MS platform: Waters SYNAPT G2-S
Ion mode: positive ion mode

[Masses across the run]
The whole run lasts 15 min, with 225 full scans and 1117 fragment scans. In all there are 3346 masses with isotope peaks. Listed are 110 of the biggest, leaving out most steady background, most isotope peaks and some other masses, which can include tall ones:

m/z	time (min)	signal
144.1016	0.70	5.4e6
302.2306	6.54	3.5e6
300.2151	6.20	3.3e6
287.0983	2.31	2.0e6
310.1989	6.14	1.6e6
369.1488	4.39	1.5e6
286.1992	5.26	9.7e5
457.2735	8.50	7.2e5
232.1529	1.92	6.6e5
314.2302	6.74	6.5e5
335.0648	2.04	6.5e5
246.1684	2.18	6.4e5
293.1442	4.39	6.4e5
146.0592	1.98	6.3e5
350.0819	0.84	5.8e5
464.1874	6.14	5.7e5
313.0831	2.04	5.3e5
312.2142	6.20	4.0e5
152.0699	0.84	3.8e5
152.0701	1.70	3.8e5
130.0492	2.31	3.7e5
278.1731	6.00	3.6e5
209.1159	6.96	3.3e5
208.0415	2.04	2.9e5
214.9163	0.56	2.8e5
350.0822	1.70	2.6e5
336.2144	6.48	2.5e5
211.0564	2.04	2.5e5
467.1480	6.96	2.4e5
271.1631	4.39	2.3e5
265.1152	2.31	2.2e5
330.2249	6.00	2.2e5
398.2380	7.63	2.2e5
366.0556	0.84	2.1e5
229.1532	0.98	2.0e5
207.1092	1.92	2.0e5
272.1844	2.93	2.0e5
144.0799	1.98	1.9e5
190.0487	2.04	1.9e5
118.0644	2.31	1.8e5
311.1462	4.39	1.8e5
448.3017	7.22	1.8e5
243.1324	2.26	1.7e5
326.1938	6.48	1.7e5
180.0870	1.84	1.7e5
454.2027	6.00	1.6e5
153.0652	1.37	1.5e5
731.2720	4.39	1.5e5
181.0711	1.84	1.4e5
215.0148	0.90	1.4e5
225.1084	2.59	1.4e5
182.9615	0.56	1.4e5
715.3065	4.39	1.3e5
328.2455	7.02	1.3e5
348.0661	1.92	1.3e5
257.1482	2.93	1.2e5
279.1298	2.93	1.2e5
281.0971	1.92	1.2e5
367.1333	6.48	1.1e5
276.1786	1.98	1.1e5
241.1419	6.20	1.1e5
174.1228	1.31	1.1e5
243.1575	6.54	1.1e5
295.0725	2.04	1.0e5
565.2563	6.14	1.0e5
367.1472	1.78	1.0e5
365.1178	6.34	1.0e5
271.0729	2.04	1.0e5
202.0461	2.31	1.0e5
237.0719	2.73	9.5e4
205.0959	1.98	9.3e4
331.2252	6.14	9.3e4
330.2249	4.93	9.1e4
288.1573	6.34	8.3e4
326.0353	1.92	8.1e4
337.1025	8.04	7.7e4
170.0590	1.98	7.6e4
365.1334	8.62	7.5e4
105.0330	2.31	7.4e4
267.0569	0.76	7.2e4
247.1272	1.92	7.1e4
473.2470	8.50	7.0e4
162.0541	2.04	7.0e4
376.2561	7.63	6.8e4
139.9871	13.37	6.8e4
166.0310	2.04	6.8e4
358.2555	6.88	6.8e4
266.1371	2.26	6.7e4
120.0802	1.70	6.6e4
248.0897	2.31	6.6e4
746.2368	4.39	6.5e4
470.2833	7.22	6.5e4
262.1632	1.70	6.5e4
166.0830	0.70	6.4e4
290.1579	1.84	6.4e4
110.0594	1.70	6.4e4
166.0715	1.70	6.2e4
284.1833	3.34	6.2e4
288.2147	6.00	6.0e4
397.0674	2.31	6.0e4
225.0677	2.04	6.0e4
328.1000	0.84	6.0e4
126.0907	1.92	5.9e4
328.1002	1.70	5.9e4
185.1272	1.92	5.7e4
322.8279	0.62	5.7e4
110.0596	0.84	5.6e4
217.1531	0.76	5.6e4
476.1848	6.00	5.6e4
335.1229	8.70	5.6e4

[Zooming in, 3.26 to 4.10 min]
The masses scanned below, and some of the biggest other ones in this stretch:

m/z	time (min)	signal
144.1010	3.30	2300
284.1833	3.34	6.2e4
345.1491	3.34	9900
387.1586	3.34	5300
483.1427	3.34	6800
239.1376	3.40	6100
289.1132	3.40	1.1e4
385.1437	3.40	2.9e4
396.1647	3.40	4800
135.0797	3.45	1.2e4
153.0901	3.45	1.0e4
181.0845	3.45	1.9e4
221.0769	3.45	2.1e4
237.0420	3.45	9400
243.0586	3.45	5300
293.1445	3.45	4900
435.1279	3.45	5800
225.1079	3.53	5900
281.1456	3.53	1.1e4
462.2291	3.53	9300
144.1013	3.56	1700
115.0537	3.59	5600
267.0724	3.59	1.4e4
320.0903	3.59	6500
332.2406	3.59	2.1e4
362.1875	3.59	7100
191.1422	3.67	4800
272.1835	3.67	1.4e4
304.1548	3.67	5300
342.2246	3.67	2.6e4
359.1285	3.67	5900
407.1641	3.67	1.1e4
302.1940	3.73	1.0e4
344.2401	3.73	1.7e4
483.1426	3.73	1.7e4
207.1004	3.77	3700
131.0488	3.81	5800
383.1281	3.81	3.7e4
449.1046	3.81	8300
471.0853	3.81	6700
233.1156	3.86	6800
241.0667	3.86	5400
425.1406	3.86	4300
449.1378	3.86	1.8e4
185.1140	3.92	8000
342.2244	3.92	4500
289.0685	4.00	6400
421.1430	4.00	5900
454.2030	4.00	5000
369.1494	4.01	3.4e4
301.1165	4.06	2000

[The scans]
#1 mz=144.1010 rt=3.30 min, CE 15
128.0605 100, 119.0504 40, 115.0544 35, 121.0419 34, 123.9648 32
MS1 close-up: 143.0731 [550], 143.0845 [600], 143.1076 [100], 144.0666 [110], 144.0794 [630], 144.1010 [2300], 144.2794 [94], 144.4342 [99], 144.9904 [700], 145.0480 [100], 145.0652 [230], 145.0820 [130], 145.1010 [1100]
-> Ion formula probably C7H14NO2+. Much of the strong signal is not assigned to this ion. The spectrum may be mixed.

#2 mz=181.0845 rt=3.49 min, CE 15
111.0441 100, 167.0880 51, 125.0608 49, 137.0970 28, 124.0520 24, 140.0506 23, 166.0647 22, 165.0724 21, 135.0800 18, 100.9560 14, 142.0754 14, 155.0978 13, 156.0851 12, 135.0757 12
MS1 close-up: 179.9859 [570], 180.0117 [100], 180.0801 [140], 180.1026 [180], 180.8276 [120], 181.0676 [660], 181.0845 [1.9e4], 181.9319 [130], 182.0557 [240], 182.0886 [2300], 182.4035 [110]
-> Ion formula C10H13O3+; adduct and structure open. A better scan would help confirm this.
Peaks: 111.0441: C6H7O2+ | 125.0608: C7H9O2+ | 135.0800: C9H11O+ | 137.0970: C9H13O+

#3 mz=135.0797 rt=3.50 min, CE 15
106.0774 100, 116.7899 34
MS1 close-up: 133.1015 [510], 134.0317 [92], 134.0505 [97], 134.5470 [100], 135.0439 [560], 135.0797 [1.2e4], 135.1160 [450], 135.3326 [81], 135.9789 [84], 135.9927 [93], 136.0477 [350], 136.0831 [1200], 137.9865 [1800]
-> Comes out with scan 2, which has this ion among its fragments, so it may be a piece broken off in the ion source. Without that clue: Ion formula C9H11O+; adduct and structure open. May be an in-source fragment.

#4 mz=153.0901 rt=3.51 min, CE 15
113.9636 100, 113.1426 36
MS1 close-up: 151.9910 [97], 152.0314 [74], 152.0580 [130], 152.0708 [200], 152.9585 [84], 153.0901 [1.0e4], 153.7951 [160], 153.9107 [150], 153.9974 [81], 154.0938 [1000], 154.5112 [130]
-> Ion formula C9H13O2+; adduct and structure open. A better scan would help confirm this. Much of the strong signal is not assigned to this ion.

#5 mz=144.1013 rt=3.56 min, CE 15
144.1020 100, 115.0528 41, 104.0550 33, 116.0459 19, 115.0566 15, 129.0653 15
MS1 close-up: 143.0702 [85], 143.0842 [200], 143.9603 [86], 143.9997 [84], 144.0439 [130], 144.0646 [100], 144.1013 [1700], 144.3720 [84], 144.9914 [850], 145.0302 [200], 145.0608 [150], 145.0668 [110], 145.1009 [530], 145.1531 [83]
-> Ion formula probably C7H14NO2+. The spectrum may be mixed.

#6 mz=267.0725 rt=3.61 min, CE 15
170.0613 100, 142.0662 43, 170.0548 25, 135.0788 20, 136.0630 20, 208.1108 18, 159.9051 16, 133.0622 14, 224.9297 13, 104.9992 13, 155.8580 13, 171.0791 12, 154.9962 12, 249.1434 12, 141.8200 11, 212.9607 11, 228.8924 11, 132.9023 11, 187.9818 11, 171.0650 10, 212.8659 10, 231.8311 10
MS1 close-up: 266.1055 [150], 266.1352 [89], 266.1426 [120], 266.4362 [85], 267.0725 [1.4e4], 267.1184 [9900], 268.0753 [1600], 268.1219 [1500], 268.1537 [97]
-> Ion formula probably C13H12N2NaO3+. A better scan would help confirm this.

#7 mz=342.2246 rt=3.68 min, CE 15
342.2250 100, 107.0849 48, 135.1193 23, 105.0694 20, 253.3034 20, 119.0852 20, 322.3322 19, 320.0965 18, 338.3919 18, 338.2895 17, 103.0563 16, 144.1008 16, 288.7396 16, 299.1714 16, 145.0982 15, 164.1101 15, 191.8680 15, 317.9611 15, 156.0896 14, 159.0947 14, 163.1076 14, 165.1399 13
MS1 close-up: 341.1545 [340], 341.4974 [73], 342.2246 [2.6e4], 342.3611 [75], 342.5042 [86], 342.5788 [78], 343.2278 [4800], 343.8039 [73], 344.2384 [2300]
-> Ion formula C18H32NO5+; adduct and structure open. A better scan would help confirm this. Much of the strong signal is not assigned to this ion.

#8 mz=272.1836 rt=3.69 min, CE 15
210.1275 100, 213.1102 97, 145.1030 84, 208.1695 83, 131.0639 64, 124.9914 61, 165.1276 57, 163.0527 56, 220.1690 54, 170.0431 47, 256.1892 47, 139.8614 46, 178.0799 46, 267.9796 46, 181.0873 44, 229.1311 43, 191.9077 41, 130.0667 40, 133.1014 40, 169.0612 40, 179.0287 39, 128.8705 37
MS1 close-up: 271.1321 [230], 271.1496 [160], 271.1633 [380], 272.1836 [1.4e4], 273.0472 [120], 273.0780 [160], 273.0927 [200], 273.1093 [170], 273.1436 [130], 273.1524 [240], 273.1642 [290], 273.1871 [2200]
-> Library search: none. No confident formula. Neutral losses: C3H9N to 213.1102, CH2O2 + H2O to 208.1695.

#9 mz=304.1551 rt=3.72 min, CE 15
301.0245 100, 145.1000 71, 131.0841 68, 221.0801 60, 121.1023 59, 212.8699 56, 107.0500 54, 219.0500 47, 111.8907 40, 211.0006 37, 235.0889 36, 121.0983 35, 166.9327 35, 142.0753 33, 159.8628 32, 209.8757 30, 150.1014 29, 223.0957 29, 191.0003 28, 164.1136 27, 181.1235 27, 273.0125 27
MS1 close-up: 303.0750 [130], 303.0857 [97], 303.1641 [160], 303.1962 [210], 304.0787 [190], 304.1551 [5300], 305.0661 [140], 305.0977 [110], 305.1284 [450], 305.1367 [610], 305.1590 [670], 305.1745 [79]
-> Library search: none. No confident formula. Low-mass fragments fit 121.1023 C9H13+.

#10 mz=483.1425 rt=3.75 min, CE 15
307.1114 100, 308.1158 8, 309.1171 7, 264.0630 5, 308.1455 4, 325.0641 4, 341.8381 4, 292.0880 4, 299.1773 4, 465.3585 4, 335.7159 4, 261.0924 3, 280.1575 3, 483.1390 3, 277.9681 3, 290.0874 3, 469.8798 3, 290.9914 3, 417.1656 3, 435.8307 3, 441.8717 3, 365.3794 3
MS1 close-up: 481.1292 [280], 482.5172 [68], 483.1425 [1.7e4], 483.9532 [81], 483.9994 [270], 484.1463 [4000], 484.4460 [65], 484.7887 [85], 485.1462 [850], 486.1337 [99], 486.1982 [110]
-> Ion formula probably C20H28NaO12+. A better scan would help confirm this. Much of the strong signal is not assigned to this ion.

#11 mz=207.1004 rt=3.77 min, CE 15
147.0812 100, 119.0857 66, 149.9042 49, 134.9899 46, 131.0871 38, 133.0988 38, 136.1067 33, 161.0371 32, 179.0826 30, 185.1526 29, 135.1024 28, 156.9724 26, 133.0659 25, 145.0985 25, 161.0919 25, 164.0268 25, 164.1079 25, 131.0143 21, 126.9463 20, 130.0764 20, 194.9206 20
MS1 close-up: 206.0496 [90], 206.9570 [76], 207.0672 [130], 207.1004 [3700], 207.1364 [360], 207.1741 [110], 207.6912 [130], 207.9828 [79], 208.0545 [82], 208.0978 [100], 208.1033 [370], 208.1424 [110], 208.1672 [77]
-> Ion formula probably C12H15O3+. This spectrum alone may not be enough to confirm it. Much of the strong signal is not assigned to this ion.

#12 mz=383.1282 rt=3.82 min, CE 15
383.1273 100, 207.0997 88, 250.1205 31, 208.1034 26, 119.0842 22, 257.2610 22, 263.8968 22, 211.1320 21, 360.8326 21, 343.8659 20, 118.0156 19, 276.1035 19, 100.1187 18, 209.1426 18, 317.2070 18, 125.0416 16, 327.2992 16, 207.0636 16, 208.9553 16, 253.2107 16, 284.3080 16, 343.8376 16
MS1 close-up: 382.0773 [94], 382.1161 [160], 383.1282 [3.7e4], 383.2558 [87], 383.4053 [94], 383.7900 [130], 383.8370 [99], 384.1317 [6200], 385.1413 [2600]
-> Ion formula probably C16H24NaO9+. A better scan would help confirm this. Much of the strong signal is not assigned to this ion.

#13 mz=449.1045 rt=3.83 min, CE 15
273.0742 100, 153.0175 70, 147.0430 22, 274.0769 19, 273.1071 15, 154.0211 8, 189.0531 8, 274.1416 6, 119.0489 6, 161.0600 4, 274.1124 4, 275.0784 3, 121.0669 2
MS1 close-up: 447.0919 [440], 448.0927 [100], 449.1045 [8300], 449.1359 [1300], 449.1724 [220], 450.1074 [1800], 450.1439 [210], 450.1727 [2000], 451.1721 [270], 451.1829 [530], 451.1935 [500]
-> Ion formula C21H21O11+; adduct and structure open.
Peaks: 119.0489: C8H7O+ | 147.0430: C9H7O2+ | 153.0175: C7H5O4+ | 273.0742: C15H13O5+

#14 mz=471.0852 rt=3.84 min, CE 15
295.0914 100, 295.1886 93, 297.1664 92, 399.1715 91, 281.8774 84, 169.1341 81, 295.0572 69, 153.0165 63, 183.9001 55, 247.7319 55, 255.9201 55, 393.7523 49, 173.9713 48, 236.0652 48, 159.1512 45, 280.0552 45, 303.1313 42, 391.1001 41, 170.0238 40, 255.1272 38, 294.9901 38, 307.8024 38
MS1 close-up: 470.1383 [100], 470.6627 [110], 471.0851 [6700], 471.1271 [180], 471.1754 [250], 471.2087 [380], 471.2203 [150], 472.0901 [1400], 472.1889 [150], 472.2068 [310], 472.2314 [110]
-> Ion formula probably C21H20NaO11+. A better scan would help confirm this. Much of the strong signal is not assigned to this ion.

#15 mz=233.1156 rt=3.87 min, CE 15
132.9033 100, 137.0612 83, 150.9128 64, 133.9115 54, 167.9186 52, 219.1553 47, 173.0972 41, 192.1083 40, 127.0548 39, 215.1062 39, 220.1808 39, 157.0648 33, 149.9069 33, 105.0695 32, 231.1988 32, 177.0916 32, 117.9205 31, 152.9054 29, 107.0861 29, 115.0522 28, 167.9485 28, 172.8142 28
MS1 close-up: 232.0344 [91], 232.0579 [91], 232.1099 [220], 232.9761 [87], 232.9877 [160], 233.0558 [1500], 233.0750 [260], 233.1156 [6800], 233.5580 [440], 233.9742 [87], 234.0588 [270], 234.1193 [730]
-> Ion formula C14H17O3+; adduct and structure open. A better scan would help confirm this. Much of the strong signal is not assigned to this ion.

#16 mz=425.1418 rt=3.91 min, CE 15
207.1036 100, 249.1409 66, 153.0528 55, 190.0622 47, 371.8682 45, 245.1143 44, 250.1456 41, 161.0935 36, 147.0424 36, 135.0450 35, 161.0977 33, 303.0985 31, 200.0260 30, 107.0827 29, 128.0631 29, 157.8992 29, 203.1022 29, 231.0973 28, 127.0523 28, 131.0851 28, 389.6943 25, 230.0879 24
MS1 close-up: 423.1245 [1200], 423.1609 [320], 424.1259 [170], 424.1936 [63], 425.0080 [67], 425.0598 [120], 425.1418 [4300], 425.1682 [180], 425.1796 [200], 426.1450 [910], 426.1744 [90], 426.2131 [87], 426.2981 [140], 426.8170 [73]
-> Ion formula probably C20H25O10+. A better scan would help confirm this. Much of the strong signal is not assigned to this ion.

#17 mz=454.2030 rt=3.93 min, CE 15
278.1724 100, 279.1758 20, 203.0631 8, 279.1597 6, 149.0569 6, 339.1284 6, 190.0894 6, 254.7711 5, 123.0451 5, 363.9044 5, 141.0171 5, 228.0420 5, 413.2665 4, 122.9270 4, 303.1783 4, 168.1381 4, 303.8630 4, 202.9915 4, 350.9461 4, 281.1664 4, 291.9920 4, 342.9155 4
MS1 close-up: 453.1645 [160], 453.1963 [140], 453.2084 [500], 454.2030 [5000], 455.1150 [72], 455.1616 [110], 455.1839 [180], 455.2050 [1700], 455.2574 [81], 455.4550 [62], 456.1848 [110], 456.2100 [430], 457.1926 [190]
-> Ion formula C22H32NO9+; adduct and structure open. A better scan would help confirm this.
Peaks: 123.0451: C7H7O2+ | 141.0171: C6H5O4+ | 168.1381: C10H18NO+ | 279.1597: C16H23O4+ | 303.1783: C15H27O6+

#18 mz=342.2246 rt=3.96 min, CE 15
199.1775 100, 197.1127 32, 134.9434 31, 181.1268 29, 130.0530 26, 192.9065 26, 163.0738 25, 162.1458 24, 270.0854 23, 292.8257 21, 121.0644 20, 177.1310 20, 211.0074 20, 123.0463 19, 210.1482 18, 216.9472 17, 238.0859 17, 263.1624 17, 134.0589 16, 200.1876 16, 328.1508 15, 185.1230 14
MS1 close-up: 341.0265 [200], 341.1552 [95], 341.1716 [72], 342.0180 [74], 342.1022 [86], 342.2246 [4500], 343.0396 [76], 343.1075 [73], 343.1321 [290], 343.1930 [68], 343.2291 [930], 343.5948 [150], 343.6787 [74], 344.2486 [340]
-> Ion formula probably C18H32NO5+. A better scan would help confirm this. Much of the strong signal is not assigned to this ion.

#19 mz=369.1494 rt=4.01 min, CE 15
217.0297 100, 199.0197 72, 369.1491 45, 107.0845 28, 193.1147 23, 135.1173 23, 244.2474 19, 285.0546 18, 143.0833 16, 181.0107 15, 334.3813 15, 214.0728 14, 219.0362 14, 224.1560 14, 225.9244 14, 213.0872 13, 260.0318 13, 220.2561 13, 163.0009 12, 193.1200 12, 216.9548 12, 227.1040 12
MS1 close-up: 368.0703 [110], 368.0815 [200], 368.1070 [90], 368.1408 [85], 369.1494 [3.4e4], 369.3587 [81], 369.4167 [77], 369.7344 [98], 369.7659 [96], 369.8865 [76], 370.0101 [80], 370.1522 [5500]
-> Ion formula probably C16H26NaO8+. A better scan would help confirm this.

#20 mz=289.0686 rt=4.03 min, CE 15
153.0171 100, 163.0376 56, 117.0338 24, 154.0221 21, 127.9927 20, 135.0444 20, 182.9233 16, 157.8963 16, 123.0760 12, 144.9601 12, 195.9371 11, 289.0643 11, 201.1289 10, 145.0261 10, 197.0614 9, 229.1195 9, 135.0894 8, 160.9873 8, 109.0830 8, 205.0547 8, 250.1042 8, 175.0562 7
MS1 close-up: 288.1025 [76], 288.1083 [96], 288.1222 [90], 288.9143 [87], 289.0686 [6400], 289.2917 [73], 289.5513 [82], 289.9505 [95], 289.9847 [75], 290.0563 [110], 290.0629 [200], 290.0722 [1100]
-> Ion formula probably C15H13O6+.

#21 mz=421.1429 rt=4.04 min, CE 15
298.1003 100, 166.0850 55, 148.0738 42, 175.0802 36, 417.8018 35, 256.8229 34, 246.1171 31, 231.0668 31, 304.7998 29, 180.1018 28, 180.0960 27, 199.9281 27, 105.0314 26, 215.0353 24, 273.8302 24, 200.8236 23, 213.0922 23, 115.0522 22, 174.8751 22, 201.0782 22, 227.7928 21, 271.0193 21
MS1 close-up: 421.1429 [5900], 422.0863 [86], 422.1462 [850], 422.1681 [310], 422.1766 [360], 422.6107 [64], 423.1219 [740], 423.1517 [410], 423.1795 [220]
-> Ion formula probably C19H26NaO9+. A better scan would help confirm this. Much of the strong signal is not assigned to this ion.

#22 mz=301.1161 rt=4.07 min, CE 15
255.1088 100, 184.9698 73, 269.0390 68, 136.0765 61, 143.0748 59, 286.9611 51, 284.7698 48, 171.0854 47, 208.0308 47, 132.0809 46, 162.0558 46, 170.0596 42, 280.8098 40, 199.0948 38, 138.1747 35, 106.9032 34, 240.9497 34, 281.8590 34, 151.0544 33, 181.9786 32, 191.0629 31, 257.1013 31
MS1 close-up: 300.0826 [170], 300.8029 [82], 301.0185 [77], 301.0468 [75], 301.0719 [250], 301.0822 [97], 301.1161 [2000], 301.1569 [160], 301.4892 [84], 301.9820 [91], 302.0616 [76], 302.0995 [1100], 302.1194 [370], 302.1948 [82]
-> Ion formula probably C16H17N2O4+. A better scan would help confirm this. Much of the strong signal is not assigned to this ion.

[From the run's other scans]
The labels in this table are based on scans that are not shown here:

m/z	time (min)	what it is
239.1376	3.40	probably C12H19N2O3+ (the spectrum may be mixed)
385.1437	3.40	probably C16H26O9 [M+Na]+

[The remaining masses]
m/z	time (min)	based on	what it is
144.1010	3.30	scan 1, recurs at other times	tentatively C7H14NO2+ (the spectrum may be mixed) (perhaps background, or a peak's tail)
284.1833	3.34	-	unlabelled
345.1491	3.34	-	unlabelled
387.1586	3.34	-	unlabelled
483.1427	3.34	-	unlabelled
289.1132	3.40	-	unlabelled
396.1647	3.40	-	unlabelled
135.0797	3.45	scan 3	probably C9H11O+
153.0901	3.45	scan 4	probably C9H13O2+ (the spectrum may be mixed)
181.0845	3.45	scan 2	probably C10H13O3+
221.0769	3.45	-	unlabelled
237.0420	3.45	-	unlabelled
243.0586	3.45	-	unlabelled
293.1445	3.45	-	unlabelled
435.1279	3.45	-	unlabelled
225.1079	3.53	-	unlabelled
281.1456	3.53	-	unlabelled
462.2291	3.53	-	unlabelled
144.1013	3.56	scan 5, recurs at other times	tentatively C7H14NO2+ (the spectrum may be mixed) (perhaps background, or a peak's tail)
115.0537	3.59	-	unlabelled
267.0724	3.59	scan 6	tentatively C13H12N2NaO3+
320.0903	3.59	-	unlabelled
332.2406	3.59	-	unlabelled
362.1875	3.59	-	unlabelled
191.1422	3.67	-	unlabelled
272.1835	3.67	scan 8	unlabelled
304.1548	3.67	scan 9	unlabelled
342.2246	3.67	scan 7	probably C18H32NO5+ (the spectrum may be mixed)
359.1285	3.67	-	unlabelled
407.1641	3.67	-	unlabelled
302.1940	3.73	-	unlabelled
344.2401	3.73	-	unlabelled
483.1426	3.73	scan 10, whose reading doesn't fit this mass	unlabelled
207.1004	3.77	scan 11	tentatively C12H15O3+ (the spectrum may be mixed)
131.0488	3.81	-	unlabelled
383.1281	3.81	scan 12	tentatively C16H24NaO9+ (the spectrum may be mixed)
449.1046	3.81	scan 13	C21H21O11+
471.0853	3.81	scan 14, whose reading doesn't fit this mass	unlabelled
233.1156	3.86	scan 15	probably C14H17O3+ (the spectrum may be mixed)
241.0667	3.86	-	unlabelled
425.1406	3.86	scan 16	tentatively C20H25O10+ (the spectrum may be mixed)
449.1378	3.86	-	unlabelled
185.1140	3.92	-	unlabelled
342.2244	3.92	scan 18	tentatively C18H32NO5+ (the spectrum may be mixed)
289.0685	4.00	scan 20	tentatively C15H13O6+
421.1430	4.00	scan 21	tentatively C19H26NaO9+ (the spectrum may be mixed)
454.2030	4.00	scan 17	probably C22H32NO9+
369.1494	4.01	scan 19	tentatively C16H26NaO8+
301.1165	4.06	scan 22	tentatively C16H17N2O4+ (the spectrum may be mixed)